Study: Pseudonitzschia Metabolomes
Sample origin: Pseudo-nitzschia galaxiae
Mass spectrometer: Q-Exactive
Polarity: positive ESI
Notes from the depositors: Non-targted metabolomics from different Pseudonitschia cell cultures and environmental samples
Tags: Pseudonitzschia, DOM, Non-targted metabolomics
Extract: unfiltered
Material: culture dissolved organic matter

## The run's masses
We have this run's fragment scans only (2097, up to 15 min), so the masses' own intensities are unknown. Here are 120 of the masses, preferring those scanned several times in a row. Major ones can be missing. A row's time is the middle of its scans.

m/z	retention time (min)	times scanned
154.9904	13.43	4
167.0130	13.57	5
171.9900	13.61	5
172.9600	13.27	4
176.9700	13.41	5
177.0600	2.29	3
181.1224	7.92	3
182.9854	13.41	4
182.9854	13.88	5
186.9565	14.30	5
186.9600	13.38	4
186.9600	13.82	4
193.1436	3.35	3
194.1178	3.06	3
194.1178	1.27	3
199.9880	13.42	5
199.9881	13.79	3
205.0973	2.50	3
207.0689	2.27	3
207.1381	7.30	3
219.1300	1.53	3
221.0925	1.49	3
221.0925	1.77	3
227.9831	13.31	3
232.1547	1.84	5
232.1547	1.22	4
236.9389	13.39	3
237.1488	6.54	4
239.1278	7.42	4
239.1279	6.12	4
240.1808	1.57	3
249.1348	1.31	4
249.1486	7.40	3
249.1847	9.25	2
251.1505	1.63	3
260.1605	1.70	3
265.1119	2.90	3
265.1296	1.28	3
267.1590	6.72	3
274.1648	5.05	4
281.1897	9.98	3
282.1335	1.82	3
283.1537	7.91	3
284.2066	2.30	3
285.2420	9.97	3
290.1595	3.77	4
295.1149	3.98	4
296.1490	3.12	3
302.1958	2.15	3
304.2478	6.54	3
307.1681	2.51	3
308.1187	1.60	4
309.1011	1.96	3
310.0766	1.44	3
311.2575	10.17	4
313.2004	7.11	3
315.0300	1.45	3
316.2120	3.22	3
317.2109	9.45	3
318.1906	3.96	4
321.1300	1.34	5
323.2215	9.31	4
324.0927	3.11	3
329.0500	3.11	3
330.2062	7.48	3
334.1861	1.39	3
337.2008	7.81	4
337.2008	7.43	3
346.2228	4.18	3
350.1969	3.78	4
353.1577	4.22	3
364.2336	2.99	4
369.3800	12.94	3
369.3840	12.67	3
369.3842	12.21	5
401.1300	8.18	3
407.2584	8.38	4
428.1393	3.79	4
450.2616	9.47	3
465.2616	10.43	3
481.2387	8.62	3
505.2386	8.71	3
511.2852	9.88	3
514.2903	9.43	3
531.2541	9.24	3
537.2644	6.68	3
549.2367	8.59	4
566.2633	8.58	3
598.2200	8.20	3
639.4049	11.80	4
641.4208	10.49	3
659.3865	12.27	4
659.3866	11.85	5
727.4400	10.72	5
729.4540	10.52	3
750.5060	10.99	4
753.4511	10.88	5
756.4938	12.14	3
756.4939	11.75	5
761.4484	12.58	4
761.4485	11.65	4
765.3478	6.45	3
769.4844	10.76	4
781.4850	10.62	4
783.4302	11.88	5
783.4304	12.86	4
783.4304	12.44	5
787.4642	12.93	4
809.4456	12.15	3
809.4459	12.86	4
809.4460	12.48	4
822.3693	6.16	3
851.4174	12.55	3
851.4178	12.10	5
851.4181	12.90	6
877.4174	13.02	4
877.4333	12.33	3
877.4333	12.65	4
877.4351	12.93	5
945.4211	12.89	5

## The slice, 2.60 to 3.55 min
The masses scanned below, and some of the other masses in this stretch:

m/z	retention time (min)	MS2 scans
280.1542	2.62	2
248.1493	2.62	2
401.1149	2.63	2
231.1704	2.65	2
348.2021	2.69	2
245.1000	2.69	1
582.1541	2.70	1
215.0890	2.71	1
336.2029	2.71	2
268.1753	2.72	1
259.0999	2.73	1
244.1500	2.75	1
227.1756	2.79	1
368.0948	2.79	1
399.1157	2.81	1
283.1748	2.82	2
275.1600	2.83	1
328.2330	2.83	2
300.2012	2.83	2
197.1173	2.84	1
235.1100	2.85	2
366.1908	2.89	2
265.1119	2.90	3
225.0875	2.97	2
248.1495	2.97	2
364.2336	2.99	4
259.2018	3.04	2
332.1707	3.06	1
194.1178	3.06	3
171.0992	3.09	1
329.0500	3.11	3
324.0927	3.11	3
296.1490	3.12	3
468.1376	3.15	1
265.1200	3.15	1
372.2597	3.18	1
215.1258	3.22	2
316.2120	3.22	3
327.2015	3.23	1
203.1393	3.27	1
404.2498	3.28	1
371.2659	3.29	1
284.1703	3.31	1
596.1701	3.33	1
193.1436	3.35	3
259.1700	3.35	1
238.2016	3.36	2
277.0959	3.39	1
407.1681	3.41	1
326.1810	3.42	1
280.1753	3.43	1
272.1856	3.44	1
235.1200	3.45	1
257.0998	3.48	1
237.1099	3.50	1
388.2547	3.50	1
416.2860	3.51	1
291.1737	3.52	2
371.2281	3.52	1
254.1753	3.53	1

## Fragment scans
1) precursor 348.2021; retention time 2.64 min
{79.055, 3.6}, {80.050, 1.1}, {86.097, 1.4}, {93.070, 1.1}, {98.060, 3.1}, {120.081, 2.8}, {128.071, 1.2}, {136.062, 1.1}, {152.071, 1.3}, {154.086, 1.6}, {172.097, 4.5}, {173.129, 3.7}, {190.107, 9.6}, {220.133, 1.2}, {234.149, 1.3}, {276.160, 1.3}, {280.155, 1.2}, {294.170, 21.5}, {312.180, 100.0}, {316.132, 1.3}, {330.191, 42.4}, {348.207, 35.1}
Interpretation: Likely formula C16H29NO7 ([M+H]+, ion C16H30NO7+). (p = 0.93).
Peaks:
172.097 C8H14NO3+ (loss of C8H16O4)
190.107 C8H16NO4+ (loss of C8H14O3)
294.170 C16H24NO4+ (loss of 3 H2O)
312.180 C16H26NO5+ (loss of 2 H2O)
330.191 C16H28NO6+ (loss of H2O)

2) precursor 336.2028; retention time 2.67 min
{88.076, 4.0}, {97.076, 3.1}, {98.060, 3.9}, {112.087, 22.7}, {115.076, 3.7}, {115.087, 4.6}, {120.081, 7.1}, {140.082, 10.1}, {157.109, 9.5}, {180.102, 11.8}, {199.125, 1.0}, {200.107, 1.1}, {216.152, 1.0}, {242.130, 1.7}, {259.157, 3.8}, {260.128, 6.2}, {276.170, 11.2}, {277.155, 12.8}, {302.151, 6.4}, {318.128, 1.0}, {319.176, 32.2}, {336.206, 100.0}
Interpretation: Losses from the precursor: NH3 to 319.176. Ranked ion formulas (unconfirmed): C16H26N5O3+, score 0.85. If right, neutral C16H25N5O3, [M+H]+. Under C16H26N5O3+: fragments: 319.176 C16H23N4O3+, 277.155 C15H21N2O3+, 276.170 C15H22N3O2+, 180.102 C10H14NO2+, 157.109 C6H13N4O+, 140.082 C6H10N3O+, 120.081 C8H10N+, 115.087 C5H11N2O+, 115.076 C6H11O2+, 112.087 C5H10N3+, 98.060 C5H8NO+, 97.076 C5H9N2+, 88.076 C4H10NO+.

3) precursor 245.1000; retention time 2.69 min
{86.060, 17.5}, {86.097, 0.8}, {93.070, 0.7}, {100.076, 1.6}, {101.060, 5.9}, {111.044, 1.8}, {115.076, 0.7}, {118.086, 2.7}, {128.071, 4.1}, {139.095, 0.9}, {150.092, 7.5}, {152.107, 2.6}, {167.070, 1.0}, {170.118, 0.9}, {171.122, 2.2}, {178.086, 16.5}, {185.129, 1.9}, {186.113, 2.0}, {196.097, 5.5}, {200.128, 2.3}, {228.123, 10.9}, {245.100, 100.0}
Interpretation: Ion formula C9H18NaO6+; adduct and structure open. Another ion of the same compound would help confirm this.

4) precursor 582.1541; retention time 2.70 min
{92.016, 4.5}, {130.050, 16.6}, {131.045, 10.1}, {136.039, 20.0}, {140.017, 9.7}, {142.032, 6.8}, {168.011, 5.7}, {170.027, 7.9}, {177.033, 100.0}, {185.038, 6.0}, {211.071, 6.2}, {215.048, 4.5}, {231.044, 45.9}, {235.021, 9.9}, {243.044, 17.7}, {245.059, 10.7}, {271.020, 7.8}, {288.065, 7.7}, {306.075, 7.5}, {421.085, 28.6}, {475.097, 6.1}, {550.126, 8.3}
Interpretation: By mass alone: 130.050 C5H8NO3+. Ranked ion formulas (unconfirmed): C28H28N3O9S+, score 0.20.

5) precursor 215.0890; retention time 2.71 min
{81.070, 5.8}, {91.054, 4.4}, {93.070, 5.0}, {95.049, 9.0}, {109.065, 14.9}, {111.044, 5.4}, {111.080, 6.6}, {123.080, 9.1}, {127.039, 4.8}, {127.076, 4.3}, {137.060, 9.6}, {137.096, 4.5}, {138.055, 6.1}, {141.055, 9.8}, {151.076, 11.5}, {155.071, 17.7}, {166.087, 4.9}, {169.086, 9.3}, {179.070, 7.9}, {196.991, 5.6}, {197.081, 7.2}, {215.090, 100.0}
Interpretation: Tentative composition C8H16NaO5+. This scan alone may not settle the call. (p = 0.86).
Peaks:
81.070 C6H9+
91.054 C7H7+
93.070 C7H9+
95.049 C6H7O+
109.065 C7H9O+
111.044 C6H7O2+
111.080 C7H11O+
123.080 C8H11O+
127.039 C6H7O3+
127.076 C7H11O2+
137.060 C8H9O2+
141.055 C7H9O3+
155.071 C8H11O3+
215.090 C8H16NaO5+ precursor

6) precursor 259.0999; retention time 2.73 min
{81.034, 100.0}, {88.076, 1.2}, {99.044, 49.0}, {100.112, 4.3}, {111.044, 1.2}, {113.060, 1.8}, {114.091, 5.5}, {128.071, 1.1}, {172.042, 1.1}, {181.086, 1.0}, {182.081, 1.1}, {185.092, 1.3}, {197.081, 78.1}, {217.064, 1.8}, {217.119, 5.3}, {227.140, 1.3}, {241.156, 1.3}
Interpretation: Ranked ion formulas (unconfirmed): C12H19O4S+, score 0.71. If right, neutral C12H18O4S, [M+H]+. Under C12H19O4S+: fragment formulas: 197.081 C10H13O4+, 99.044 C5H7O2+, 81.034 C5H5O+.

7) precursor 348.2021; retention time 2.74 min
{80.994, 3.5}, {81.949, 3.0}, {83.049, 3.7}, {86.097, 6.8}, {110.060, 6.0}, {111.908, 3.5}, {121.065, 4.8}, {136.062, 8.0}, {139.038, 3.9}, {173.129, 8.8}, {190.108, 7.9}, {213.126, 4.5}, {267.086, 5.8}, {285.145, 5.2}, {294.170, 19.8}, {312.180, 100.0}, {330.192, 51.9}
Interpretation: Likely formula C16H29NO7 ([M+H]+, ion C16H30NO7+). (p = 0.89).
Peaks:
86.097 C5H12N+
110.060 C6H8NO+
121.065 C8H9O+
190.108 C8H16NO4+ (loss of C8H14O3)
294.170 C16H24NO4+ (loss of 3 H2O)
312.180 C16H26NO5+ (loss of 2 H2O)
330.192 C16H28NO6+ (loss of H2O)

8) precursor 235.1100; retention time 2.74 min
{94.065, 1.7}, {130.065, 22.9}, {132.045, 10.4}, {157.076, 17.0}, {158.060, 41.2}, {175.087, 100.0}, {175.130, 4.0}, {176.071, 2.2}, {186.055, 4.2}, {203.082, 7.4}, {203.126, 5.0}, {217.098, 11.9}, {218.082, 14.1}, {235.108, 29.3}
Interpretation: Likely formula C12H14N2O3 ([M+H]+, ion C12H15N2O3+). (p = 0.87).
Peaks:
130.065 C9H8N+ (loss of C3H7NO3)
132.045 C8H6NO+ (loss of C4H9NO2)
157.076 C10H9N2+ (loss of C2H6O3)
158.060 C10H8NO+ (loss of C2H7NO2)
175.087 C10H11N2O+ (loss of C2H4O2)
186.055 C11H8NO2+
203.082 C11H11N2O2+ (loss of CH4O)
217.098 C12H13N2O2+ (loss of H2O)
218.082 C12H12NO3+ (loss of NH3)
235.108 C12H15N2O3+ precursor

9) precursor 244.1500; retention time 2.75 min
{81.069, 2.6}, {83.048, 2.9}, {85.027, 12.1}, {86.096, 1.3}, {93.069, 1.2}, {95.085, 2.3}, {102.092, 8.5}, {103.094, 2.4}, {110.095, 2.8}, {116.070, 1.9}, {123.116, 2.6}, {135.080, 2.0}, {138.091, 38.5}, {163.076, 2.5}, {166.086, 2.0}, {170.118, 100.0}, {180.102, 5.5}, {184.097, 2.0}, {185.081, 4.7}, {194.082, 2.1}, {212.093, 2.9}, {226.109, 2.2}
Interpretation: By mass alone: 102.092 C5H12NO+.

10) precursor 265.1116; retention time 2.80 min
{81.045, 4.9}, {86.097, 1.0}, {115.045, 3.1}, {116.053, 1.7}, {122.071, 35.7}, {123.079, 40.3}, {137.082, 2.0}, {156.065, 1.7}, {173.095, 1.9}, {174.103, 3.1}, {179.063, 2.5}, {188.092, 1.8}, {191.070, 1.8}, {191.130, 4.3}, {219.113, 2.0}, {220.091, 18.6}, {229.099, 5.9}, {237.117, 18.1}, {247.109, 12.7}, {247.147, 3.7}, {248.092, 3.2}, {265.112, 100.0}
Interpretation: Ion formula C12H17N4OS+; adduct and structure open. (p = 0.93).
Peaks:
81.045 C4H5N2+ (loss of C8H12N2OS)
116.053 C5H10NS+ (loss of C7H7N3O)
122.071 C6H8N3+ (loss of C6H9NOS)
123.079 C6H9N3+•
137.082 C6H9N4+ (loss of C6H8OS)
174.103 C10H12N3+ (loss of C2H5NOS)
179.063 C9H11N2S+ (loss of C3H6N2O)
191.130 C10H15N4+ (loss of C2H2OS)
220.091 C11H14N3S+ (loss of CH3NO)
237.117 C11H17N4S+ (loss of CO)
265.112 C12H17N4OS+ precursor

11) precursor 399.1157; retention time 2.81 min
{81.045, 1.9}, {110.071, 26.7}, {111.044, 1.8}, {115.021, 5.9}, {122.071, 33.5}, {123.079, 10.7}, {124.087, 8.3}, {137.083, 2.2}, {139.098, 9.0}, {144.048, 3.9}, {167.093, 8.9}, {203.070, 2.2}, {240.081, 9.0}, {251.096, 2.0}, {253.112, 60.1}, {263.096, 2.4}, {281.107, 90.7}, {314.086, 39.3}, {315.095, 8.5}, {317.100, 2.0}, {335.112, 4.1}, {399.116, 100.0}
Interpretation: By mass alone: 167.093 C7H11N4O+, 139.098 C6H11N4+, 124.087 C6H10N3+, 122.071 C6H8N3+, 110.071 C5H8N3+. Ranked ion formulas (unconfirmed): C16H23N4O4S2+, score 0.42.

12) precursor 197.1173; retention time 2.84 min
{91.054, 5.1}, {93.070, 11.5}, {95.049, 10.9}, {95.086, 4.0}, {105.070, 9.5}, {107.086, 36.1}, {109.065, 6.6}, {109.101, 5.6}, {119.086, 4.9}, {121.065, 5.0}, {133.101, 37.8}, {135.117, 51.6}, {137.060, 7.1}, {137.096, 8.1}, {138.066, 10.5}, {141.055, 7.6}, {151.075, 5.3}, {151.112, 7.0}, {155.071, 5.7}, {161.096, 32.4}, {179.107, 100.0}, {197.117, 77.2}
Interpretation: C11H16O3, seen as [M+H]+. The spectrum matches Loliolide, O=C1C=C2C(C)(C)CC(O)CC2(C)O1 (MSI level 2). (Organoheterocyclic compounds / Benzofurans).
Peaks:
91.054 C7H7+ (loss of C4H10O3)
93.070 C7H9+ (loss of C4H8O3)
95.049 C6H7O+ (loss of C5H10O2)
95.086 C7H11+ (loss of C4H6O3)
105.070 C8H9+ (loss of C3H8O3)
107.086 C8H11+ (loss of C3H6O3)
109.065 C7H9O+ (loss of C4H8O2)
109.101 C8H13+ (loss of C3H4O3)
119.086 C9H11+ (loss of C2H6O3)
121.065 C8H9O+ (loss of C3H8O2)
133.101 C10H13+ (loss of CH2O2 + H2O)
135.117 C10H15+ (loss of CH2O3)
137.060 C8H9O2+ (loss of C3H8O)
137.096 C9H13O+ (loss of C2H4O2)
151.075 C9H11O2+ (loss of C2H6O)
151.112 C10H15O+ (loss of CH2O2)
161.096 C11H13O+ (loss of 2 H2O)
179.107 C11H15O2+ (loss of H2O)
197.117 C11H17O3+ precursor

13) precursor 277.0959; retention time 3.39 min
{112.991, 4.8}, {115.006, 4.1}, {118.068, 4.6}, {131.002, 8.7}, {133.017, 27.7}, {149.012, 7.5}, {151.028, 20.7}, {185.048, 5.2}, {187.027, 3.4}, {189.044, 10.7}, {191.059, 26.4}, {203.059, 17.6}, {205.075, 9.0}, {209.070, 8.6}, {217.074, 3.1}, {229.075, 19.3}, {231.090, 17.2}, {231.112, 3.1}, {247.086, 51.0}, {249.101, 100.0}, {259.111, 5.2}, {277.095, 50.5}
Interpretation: Likely calcium adduct ion: CaC10H21O6+. (p = 0.95)

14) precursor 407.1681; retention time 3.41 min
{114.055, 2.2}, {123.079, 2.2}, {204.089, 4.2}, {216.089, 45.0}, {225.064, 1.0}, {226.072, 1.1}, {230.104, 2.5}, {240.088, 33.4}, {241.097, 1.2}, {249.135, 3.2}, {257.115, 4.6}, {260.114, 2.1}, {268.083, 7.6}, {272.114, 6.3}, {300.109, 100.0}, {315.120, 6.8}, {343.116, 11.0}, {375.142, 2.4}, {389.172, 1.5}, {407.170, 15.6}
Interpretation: Unassigned.

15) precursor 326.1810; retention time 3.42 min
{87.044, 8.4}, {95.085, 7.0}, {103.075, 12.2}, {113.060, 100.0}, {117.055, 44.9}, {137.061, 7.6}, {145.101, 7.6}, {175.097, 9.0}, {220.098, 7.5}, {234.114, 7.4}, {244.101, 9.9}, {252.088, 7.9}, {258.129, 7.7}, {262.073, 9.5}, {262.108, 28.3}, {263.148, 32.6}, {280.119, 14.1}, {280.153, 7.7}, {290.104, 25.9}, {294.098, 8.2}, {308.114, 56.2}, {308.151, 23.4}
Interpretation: Tentative composition C13H28NO8+. This scan alone may not settle the call.

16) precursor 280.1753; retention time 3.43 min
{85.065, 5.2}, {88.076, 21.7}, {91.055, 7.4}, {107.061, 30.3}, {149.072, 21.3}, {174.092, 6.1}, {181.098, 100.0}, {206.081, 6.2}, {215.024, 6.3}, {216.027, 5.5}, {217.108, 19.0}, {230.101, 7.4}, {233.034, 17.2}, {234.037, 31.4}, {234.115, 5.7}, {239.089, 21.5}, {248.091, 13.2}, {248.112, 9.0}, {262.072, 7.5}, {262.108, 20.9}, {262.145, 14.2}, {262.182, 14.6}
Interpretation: By mass alone: 107.061 C6H7N2+, 88.076 C4H10NO+, 85.065 C5H9O+.

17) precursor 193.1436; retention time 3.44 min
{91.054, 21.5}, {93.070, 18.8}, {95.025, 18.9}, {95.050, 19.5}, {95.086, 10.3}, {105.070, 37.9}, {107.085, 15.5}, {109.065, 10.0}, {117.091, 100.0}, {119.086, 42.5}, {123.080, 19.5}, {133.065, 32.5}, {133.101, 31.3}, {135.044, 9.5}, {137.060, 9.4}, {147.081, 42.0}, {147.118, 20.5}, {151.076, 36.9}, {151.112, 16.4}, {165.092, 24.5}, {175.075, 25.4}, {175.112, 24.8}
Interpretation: Likely formula C9H20O4 ([M+H]+, ion C9H21O4+).

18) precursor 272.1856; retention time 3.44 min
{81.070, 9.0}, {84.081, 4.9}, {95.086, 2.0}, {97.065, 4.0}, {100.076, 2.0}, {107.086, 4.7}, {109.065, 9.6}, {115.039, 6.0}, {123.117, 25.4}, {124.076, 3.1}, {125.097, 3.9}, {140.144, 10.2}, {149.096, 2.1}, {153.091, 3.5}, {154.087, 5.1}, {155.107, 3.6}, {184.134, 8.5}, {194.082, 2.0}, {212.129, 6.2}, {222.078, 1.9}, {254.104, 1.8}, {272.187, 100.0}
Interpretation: Tentative composition C14H26NO4+. Another ion of the same compound would help confirm this. (p = 0.52).
Peaks:
81.070 C6H9+ (loss of C8H17NO4)
95.086 C7H11+ (loss of C7H15NO4)
97.065 C6H9O+ (loss of C8H17NO3)
107.086 C8H11+ (loss of C6H15NO4)
109.065 C7H9O+ (loss of C7H17NO3)
115.039 C5H7O3+ (loss of C9H19NO)
123.117 C9H15+ (loss of C5H11NO4)
125.097 C8H13O+ (loss of C6H13NO3)
149.096 C10H13O+
153.091 C9H13O2+ (loss of C5H13NO2)
154.087 C8H12NO2+ (loss of C6H14O2)
155.107 C9H15O2+ (loss of C5H11NO2)
184.134 C10H18NO2+ (loss of C4H8O2)
212.129 C11H18NO3+ (loss of C3H8O)
272.187 C14H26NO4+ precursor

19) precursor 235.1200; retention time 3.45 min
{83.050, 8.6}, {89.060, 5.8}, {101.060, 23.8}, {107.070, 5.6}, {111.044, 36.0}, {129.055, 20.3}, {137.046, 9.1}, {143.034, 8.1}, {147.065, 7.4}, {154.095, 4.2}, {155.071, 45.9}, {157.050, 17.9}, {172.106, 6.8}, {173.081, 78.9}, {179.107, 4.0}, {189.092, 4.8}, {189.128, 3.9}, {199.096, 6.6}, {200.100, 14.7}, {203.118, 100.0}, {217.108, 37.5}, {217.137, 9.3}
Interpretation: By mass alone: 173.081 C8H13O4+, 137.046 C5H5N4O+, 101.060 C5H9O2+, 89.060 C4H9O2+, 83.050 C5H7O+.

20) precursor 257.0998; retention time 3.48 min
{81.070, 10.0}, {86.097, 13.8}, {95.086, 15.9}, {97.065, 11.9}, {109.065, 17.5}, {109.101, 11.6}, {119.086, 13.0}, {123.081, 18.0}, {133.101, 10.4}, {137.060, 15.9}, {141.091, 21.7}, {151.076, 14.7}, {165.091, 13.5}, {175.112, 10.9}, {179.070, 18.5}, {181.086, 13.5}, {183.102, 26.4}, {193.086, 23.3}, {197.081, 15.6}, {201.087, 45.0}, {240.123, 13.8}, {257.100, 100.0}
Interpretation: By mass alone: 141.091 C8H13O2+, 133.101 C10H13+, 119.086 C9H11+, 97.065 C6H9O+, 95.086 C7H11+, 86.097 C5H12N+, 81.070 C6H9+.

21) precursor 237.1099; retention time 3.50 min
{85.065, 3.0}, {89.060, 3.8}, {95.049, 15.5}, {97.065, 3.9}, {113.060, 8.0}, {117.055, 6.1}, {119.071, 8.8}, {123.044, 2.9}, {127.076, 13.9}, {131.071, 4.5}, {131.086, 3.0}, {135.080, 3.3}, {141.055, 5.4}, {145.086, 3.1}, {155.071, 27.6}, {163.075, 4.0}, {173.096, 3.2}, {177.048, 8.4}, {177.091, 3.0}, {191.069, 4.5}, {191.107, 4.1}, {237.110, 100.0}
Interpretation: Likely formula C11H18O4 ([M+Na]+, ion C11H18NaO4+). (p = 0.81).
Peaks:
85.065 C5H9O+ (loss of C6H9NaO3)
89.060 C4H9O2+ (loss of C7H9NaO2)
95.049 C6H7O+ (loss of C5H11NaO3)
97.065 C6H9O+ (loss of C5H9NaO3)
113.060 C6H9O2+ (loss of C5H9NaO2)
117.055 C5H9O3+ (loss of C6H9NaO)
119.071 C5H11O3+ (loss of C6H7NaO)
123.044 C7H7O2+
127.076 C7H11O2+ (loss of C4H7NaO2)
131.071 C6H11O3+ (loss of C5H7NaO)
131.086 C10H11+
135.080 C9H11O+
141.055 C7H9O3+ (loss of C4H9NaO)
145.086 C7H13O3+ (loss of C4H5NaO)
155.071 C8H11O3+ (loss of C3H7NaO)
163.075 C10H11O2+
177.091 C11H13O2+
191.069 C9H12NaO3+ (loss of C2H6O)
237.110 C11H18NaO4+ precursor

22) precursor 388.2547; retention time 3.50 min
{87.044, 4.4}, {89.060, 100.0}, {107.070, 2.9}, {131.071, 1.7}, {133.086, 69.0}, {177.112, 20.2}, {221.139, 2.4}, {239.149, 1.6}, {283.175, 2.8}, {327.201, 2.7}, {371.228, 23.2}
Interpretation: Best structure, with high confidence: Octaethylene glycol, OCCOCCOCCOCCOCCOCCOCCOCCO (C16H34O9, [M+NH4]+). (p = 0.91). Likely class: Organooxygen compounds.
Chance of each structure for C16H34O9 [M+NH4]+:
Octaethylene glycol, OCCOCCOCCOCCOCCOCCOCCOCCO: 91%
other: 9%
Peaks:
87.044 C4H7O2+
89.060 C4H9O2+ (*CCOCCO)
133.086 C6H13O3+ (*CCOCCOCCO)
177.112 C8H17O4+ (*CCOCCOCCOCCO)
371.228 C16H35O9+ (loss of NH3)

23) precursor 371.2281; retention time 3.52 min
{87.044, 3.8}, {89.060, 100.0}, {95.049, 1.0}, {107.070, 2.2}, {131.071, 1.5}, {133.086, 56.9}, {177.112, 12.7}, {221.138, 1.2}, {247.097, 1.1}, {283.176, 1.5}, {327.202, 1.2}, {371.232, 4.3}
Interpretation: Elutes with scan 22, and the two masses fit one molecule, C16H34O9, as [M+NH4]+ there and [M+H]+ here. Best structure, with high confidence: Octaethylene glycol, OCCOCCOCCOCCOCCOCCOCCOCCO (C16H34O9, [M+H]+). (p = 0.92). Likely class: Organooxygen compounds.
Chance of each structure for C16H34O9 [M+H]+:
Octaethylene glycol, OCCOCCOCCOCCOCCOCCOCCOCCO: 92%
other: 8%
Peaks:
89.060 C4H9O2+ (*CCOCCO)
133.086 C6H13O3+ (*CCOCCOCCO)
177.112 C8H17O4+ (*CCOCCOCCOCCO)
371.232 C16H35O9+ precursor

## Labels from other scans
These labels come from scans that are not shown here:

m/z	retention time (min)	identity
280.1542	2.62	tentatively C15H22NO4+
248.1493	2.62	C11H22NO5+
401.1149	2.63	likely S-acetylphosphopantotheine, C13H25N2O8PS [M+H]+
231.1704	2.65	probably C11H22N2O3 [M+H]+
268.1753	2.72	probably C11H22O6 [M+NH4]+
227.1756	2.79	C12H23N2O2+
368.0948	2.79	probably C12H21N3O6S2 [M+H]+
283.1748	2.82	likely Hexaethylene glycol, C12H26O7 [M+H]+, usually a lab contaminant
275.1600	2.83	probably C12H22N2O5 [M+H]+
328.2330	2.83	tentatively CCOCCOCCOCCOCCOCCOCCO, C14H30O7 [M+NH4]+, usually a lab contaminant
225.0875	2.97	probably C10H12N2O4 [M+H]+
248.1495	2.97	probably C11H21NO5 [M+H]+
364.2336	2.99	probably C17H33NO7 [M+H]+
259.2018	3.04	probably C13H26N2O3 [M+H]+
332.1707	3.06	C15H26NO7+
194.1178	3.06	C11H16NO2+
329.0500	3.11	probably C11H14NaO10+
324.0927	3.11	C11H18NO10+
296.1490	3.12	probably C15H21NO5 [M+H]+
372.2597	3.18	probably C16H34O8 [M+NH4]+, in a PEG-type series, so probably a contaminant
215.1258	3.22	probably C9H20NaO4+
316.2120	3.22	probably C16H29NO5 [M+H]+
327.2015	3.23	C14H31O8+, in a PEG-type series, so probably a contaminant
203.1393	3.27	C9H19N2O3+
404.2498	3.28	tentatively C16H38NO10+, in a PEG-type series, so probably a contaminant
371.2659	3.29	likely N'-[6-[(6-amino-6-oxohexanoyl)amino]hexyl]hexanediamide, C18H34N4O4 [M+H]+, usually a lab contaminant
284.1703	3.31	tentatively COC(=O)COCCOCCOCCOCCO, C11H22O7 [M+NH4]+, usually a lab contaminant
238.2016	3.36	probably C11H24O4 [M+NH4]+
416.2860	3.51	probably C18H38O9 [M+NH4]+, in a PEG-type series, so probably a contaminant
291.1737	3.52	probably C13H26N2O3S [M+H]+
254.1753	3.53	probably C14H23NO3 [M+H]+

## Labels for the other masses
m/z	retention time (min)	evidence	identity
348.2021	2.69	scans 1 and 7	probably C16H29NO7 [M+H]+
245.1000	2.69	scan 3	probably C9H18NaO6+
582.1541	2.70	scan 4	unknown
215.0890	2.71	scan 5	tentatively C8H16NaO5+
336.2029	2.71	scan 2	unknown
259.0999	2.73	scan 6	unknown
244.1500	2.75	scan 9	unknown
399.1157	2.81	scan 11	unknown
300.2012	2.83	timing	probably [M+NH4]+ of the molecule that gives 283.1748 (likely Hexaethylene glycol), usually a lab contaminant
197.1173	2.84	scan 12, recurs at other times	putatively Loliolide, C11H16O3 [M+H]+ (perhaps background, or a peak's tail)
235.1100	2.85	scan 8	probably C12H14N2O3 [M+H]+
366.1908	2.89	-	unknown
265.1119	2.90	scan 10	C12H17N4OS+
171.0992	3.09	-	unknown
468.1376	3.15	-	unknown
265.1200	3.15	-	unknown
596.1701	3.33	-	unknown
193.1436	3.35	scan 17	probably C9H20O4 [M+H]+
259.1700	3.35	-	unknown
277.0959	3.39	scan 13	probably a calcium adduct ion
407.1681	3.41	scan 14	unknown
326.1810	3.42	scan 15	tentatively C13H28NO8+
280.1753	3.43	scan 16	unknown
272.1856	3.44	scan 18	tentatively C14H26NO4+
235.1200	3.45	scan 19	unknown
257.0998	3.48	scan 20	unknown
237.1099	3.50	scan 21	probably C11H18O4 [M+Na]+
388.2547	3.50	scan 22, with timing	probably [M+NH4]+ of the molecule that gives 371.2281 (Octaethylene glycol), usually a lab contaminant
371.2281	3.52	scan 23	Octaethylene glycol, C16H34O9 [M+H]+, usually a lab contaminant

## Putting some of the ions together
- At 2.82 min, 2 masses probably come from one molecule, likely Hexaethylene glycol (C12H26O7), usually a lab contaminant: 283.1748 [M+H]+ and 300.2012 [M+NH4]+.
- At 3.52 min, 2 masses probably come from one molecule, Octaethylene glycol (C16H34O9), usually a lab contaminant: 371.2281 [M+H]+ and 388.2547 [M+NH4]+.